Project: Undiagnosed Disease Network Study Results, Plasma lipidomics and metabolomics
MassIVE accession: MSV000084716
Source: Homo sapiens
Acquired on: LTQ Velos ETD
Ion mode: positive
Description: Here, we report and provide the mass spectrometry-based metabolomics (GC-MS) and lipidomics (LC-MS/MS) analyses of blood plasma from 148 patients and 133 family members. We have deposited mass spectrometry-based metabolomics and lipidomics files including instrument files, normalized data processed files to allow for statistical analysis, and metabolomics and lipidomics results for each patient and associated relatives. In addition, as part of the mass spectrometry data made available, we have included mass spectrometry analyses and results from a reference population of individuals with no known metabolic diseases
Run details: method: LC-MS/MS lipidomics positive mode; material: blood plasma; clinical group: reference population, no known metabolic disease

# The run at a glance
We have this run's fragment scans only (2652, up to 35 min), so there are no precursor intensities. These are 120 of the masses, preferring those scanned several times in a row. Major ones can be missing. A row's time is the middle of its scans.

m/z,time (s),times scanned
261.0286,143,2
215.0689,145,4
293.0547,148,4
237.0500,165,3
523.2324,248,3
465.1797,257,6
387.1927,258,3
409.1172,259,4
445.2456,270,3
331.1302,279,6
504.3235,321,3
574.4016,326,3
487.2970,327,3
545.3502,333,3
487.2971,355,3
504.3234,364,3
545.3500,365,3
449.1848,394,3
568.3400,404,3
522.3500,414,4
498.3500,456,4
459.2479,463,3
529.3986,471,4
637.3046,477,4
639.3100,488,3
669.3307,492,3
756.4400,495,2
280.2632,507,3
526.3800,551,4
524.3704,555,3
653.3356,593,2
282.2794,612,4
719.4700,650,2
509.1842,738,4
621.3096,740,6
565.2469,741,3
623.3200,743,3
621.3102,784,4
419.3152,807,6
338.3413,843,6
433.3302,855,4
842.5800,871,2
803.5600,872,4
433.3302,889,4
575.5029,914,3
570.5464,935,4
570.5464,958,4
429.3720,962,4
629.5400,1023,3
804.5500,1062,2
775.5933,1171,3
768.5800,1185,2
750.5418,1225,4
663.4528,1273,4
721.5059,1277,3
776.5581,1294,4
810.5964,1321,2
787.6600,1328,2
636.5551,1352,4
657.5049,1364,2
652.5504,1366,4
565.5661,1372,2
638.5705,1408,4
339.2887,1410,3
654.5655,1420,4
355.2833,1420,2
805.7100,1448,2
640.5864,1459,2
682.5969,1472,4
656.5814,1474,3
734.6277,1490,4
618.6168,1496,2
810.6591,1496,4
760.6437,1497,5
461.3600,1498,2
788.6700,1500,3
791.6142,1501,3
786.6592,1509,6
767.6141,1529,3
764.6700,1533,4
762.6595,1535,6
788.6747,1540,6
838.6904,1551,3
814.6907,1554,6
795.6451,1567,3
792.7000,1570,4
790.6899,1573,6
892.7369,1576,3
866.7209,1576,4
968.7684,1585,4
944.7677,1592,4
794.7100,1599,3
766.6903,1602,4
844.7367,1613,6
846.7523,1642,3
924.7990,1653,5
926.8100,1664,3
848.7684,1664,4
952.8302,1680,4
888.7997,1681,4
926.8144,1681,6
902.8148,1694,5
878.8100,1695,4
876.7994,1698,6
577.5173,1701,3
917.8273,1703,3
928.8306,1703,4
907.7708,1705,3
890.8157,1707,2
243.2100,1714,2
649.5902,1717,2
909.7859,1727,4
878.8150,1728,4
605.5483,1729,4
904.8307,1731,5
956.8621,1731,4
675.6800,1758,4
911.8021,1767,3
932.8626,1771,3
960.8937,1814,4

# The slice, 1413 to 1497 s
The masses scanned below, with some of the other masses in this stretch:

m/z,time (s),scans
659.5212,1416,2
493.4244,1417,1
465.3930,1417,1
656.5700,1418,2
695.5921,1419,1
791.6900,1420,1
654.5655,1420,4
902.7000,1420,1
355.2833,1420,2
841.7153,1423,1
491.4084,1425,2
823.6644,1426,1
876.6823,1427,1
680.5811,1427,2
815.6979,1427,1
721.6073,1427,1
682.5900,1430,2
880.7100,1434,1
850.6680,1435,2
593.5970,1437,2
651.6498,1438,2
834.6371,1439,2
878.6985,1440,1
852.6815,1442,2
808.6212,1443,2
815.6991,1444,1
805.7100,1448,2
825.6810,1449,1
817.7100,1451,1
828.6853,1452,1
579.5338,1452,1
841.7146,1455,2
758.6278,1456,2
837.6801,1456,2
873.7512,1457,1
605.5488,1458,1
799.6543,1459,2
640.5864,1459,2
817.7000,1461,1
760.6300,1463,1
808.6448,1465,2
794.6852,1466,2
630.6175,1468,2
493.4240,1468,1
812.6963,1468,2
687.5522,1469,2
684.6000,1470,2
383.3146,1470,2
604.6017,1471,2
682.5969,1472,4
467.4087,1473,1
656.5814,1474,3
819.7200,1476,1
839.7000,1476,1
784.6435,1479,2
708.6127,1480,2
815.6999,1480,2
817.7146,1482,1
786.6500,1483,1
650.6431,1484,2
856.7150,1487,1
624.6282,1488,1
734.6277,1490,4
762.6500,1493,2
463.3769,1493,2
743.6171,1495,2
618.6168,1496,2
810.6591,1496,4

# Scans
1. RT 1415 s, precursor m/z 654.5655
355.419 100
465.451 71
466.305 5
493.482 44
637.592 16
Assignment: Composition C39H76NO6+; not identified further. This scan alone may not settle the call. Much of the strong signal is not assigned to this ion.

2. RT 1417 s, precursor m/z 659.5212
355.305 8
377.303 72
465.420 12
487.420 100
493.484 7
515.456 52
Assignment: Composition C39H72NaO6+; not identified further. This scan alone may not settle the call.

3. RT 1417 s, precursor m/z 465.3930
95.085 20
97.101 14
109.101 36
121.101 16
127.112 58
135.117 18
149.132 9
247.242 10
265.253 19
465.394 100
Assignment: Composition C29H53O4+; not identified further. Likely class: Glycerolipids.
Peaks:
- 95.085 C7H11+
- 97.101 C7H13+
- 109.101 C8H13+
- 121.101 C9H13+
- 127.112 C8H15O+
- 135.117 C10H15+
- 149.132 C11H17+
- 247.242 C18H31+
- 265.253 C18H33O+
- 465.394 C29H53O4+ (precursor)

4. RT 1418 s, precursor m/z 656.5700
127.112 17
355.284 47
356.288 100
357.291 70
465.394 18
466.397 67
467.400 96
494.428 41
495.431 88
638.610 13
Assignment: Fragments with one fitting formula: 127.112 C8H15O+. Formula: undetermined. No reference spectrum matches.

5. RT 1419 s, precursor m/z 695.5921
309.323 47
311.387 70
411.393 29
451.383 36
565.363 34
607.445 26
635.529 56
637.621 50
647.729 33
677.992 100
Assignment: Composition C41H79N2O6+; not identified further. This ion alone may not settle the call.

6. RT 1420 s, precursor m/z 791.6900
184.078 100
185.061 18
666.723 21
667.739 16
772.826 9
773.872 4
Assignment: Best ion formula, uncertain: C45H94N2O6P+. What was isolated is the M+2 isotope of that ion.

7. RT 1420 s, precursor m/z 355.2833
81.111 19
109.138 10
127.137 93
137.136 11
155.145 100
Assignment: Composition C21H39O4+; not identified further. This scan alone may not settle the call.

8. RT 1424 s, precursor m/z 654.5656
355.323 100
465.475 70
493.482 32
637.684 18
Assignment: Composition C39H76NO6+; not identified further. This scan alone may not settle the call.

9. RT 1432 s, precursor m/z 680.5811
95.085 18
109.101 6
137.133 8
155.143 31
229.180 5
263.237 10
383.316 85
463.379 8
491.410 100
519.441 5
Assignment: [M+NH4]+ of TG 38:2, C41H74O6 (rule-based lipid annotation).
Peaks:
- 95.085 C7H11+
- 109.101 C8H13+
- 137.133 C10H17+
- 155.143 C10H19O+
- 229.180 C13H25O3+
- 263.237 C18H31O+
- 383.316 C23H43O4+
- 463.379 C29H51O4+
- 491.410 C31H55O4+ (loss of C10H23NO2)
- 519.441 C33H59O4+ (loss of C8H19NO2)

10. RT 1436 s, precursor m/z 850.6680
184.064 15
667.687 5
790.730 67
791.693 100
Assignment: Best ion formula, uncertain: C50H93NO7P+. This scan alone may not settle the call.

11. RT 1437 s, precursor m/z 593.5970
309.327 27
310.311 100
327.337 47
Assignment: Likely CCCCCCCCCCCCCCCCCC(=O)NCCNC(=O)CCCCCCCCCCCCCCCCC or a close isomer (C38H76N2O2, [M+H]+). Likely class: Fatty Acyls.
Peaks:
- 309.327 C20H41N2+
- 310.311 C20H40NO+
- 327.337 C20H43N2O+

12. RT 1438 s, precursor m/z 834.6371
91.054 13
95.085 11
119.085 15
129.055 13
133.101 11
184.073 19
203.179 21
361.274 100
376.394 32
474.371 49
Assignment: Composition C49H89NO7P+; not identified further. Likely class: Glycerophospholipids.
Peaks:
- 91.054 C7H7+
- 95.085 C7H11+
- 119.085 C9H11+
- 129.055 C6H9O3+
- 133.101 C10H13+
- 184.073 C5H15NO4P+
- 203.179 C15H23+
- 361.274 C23H37O3+
- 376.394 C26H50N+
- 474.371 C26H53NO4P+

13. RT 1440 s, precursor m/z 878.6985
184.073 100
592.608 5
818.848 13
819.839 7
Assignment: Level 3: PC O-44:5 | C52H96NO7P | [M+H]+.
Peaks:
- 184.073 C5H15NO4P+

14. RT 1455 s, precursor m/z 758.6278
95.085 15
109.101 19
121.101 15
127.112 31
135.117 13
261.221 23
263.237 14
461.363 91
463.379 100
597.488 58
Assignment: [M+NH4]+ of TG 44:5, C47H80O6 (rule-based lipid annotation).
Peaks:
- 95.085 C7H11+
- 109.101 C8H13+
- 121.101 C9H13+
- 127.112 C8H15O+
- 135.117 C10H15+
- 261.221 C18H29O+
- 263.237 C18H31O+
- 461.363 C29H49O4+
- 463.379 C29H51O4+
- 597.488 C39H65O4+ (loss of C8H19NO2)

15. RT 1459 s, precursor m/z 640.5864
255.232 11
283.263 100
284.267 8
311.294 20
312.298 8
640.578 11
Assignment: Best ion formula, uncertain: C39H78NO5+.
Peaks:
- 255.232 C16H31O2+
- 283.263 C18H35O2+
- 311.294 C20H39O2+

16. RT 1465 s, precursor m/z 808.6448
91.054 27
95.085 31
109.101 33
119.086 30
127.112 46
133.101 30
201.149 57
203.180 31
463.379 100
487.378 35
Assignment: Lipid: TG 48:8 (C51H82O6, [M+NH4]+).
Peaks:
- 91.054 C7H7+
- 95.085 C7H11+
- 109.101 C8H13+
- 119.086 C9H11+
- 127.112 C8H15O+
- 133.101 C10H13+
- 201.149 C11H21O3+
- 203.180 C15H23+
- 463.379 C29H51O4+
- 487.378 C31H51O4+

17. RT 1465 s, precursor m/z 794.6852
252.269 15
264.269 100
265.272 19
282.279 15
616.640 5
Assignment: Ion C48H92NO7+, likely [M+H-H2O]+ of C48H93NO8; structure open. Likely class: Sphingolipids.
Peaks:
- 252.269 C17H34N+
- 264.269 C18H34N+
- 282.279 C18H36NO+
- 616.640 C42H82NO+ (loss of C6H10O6)

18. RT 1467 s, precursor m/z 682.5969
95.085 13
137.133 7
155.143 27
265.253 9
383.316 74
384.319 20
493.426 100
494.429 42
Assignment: triacylglycerol; TG 38:1; C41H76O6; [M+NH4]+.
Peaks:
- 95.085 C7H11+
- 137.133 C10H17+
- 155.143 C10H19O+
- 265.253 C18H33O+
- 383.316 C23H43O4+
- 493.426 C31H57O4+ (loss of C10H23NO2)

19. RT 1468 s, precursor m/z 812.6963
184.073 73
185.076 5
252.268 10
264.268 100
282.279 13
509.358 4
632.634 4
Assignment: Level 3: HexCer 18:1;O2/24:0 | C48H93NO8 | [M+H]+.
Peaks:
- 252.268 C17H34N+
- 264.268 C18H34N+
- 282.279 C18H36NO+
- 632.634 C42H82NO2+ (loss of C6H12O6)

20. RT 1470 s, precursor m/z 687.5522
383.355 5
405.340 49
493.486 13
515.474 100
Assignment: Appears at about the same time as scan 18, and together they fit one molecule, C41H76O6, as [M+NH4]+ there and [M+Na]+ here. The ion is then C41H76NaO6+.

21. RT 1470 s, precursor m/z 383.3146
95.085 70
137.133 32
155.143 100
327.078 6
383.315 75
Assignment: Composition C23H43O4+; not identified further.
Peaks:
- 95.085 C7H11+
- 137.133 C10H17+
- 155.143 C10H19O+
- 383.315 C23H43O4+ (precursor)

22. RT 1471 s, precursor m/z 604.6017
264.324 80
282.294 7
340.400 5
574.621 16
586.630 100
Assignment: Best ion formula, uncertain: C40H78NO2+. This scan alone may not settle the call. Much of the strong signal is not assigned to this ion.

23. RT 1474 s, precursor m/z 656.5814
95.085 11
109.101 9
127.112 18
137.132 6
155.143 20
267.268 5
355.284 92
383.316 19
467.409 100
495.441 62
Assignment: Level 3: TG 36:0 | C39H74O6 | [M+NH4]+.
Peaks:
- 95.085 C7H11+
- 109.101 C8H13+
- 127.112 C8H15O+
- 137.132 C10H17+
- 155.143 C10H19O+
- 267.268 C18H35O+
- 355.284 C21H39O4+
- 383.316 C23H43O4+
- 467.409 C29H55O4+ (loss of C10H23NO2)
- 495.441 C31H59O4+ (loss of C8H19NO2)

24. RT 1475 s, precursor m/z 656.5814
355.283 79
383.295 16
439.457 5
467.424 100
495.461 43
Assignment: Best ion formula, uncertain: C39H78NO6+.

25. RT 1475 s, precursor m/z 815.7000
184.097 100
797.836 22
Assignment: Best ion formula, uncertain: C47H96N2O6P+. This scan alone may not settle the call.
Peaks:
- 184.097 C9H14NO3+

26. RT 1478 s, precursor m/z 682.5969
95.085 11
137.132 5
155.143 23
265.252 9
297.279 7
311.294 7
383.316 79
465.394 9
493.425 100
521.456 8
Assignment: triacylglycerol; TG 38:1; C41H76O6; [M+NH4]+.
Peaks:
- 95.085 C7H11+
- 137.132 C10H17+
- 155.143 C10H19O+
- 265.252 C18H33O+
- 297.279 C19H37O2+
- 311.294 C20H39O2+
- 383.316 C23H43O4+
- 465.394 C29H53O4+
- 493.425 C31H57O4+ (loss of C10H23NO2)
- 521.456 C33H61O4+ (loss of C8H19NO2)

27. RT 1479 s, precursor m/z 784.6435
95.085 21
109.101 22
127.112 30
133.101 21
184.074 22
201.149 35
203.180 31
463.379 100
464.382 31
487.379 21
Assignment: Lipid: TG 46:6 (C49H82O6, [M+NH4]+).
Peaks:
- 95.085 C7H11+
- 109.101 C8H13+
- 127.112 C8H15O+
- 133.101 C10H13+
- 201.149 C11H21O3+
- 203.180 C15H23+
- 463.379 C29H51O4+
- 487.379 C31H51O4+

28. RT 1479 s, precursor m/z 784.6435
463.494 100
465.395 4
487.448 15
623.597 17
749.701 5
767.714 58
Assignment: Composition C49H86NO6+; not identified further. This scan alone may not settle the call.

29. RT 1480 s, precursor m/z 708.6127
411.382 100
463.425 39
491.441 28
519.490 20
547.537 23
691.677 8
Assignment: Composition C43H82NO6+; not identified further. This scan alone may not settle the call.

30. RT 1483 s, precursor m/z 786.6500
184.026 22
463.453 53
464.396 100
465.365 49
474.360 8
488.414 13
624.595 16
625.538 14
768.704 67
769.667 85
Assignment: Composition C49H86NO6+; not identified further. What was isolated is the M+2 isotope of that ion.

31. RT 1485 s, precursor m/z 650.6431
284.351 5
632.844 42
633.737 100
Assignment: Best ion formula, uncertain: C42H84NO3+. Much of the strong signal is not assigned to this ion.

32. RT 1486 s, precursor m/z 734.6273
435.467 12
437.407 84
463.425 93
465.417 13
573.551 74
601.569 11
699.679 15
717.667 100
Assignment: Best ion formula, uncertain: C45H84NO6+. This scan alone may not settle the call.

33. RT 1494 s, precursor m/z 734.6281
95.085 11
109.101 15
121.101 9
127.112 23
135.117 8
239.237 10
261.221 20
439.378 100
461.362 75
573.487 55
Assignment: Level 3: TG 42:3 | C45H80O6 | [M+NH4]+.
Peaks:
- 95.085 C7H11+
- 109.101 C8H13+
- 121.101 C9H13+
- 127.112 C8H15O+
- 135.117 C10H15+
- 239.237 C16H31O+
- 261.221 C18H29O+
- 439.378 C27H51O4+
- 461.362 C29H49O4+
- 573.487 C37H65O4+ (loss of C8H19NO2)

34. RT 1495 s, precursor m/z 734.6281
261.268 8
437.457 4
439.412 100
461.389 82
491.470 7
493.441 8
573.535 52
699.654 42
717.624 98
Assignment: Best ion formula, uncertain: C45H84NO6+. This scan alone may not settle the call.

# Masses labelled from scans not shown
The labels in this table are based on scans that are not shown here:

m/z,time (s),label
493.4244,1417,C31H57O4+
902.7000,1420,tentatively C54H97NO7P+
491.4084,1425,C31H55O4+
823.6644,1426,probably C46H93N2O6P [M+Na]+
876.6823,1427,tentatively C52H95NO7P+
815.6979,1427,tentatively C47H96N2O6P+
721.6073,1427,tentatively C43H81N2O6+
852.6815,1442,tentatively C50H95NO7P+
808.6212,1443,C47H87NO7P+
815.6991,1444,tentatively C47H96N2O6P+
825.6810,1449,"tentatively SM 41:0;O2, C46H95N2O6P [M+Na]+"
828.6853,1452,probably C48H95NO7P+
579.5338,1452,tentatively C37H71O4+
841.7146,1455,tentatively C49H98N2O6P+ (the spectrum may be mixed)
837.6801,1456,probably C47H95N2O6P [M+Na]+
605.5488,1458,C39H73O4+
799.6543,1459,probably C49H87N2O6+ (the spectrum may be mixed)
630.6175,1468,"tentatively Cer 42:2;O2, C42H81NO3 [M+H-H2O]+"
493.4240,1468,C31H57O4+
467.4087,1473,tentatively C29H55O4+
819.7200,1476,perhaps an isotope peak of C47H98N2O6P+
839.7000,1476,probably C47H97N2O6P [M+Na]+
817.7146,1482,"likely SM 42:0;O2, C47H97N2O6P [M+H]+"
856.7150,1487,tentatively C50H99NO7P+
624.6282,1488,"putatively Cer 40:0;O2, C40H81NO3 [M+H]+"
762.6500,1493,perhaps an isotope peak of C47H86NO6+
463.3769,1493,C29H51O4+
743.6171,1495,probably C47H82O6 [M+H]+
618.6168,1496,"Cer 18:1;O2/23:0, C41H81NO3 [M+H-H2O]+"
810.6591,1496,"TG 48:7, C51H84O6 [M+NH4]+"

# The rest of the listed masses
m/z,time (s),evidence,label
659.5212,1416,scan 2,probably C39H72NaO6+
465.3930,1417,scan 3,C29H53O4+
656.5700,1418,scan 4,not assigned
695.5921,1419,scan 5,probably C41H79N2O6+
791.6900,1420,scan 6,perhaps an isotope peak of C45H94N2O6P+
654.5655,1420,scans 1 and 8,probably C39H76NO6+ (the spectrum may be mixed)
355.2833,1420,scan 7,probably C21H39O4+
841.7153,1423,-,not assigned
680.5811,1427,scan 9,"TG 38:2, C41H74O6 [M+NH4]+"
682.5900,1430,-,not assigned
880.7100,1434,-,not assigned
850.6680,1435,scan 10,tentatively C50H93NO7P+
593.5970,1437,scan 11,"likely CCCCCCCCCCCCCCCCCC(=O)NCCNC(=O)CCCCCCCCCCCCCCCCC or an isomer, C38H76N2O2 [M+H]+, usually a lab contaminant"
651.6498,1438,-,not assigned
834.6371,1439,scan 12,C49H89NO7P+
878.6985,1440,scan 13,"PC O-44:5, C52H96NO7P [M+H]+"
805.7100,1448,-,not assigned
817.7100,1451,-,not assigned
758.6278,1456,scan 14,"TG 44:5, C47H80O6 [M+NH4]+"
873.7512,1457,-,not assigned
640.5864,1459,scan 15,tentatively C39H78NO5+
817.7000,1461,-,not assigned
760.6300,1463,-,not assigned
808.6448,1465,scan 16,"TG 48:8, C51H82O6 [M+NH4]+"
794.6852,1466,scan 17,probably C48H93NO8 [M+H-H2O]+
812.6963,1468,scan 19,"HexCer 18:1;O2/24:0, C48H93NO8 [M+H]+"
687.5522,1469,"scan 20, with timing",probably [M+Na]+ of the molecule that gives 682.5969 (TG 38:1)
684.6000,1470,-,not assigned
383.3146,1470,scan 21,C23H43O4+
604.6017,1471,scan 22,tentatively C40H78NO2+ (the spectrum may be mixed)
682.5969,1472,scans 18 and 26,"TG 38:1, C41H76O6 [M+NH4]+"
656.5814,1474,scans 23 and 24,"TG 36:0, C39H74O6 [M+NH4]+"
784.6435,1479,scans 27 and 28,"TG 46:6, C49H82O6 [M+NH4]+"
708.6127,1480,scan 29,probably C43H82NO6+
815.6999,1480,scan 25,tentatively C47H96N2O6P+
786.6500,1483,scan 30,perhaps an isotope peak of C49H86NO6+
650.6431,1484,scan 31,tentatively C42H84NO3+ (the spectrum may be mixed)
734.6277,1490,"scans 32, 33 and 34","TG 42:3, C45H80O6 [M+NH4]+"

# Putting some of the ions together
- At 1472 s, 2 masses probably come from one molecule, TG 38:1 (C41H76O6): 682.5969 [M+NH4]+ and 687.5522 [M+Na]+.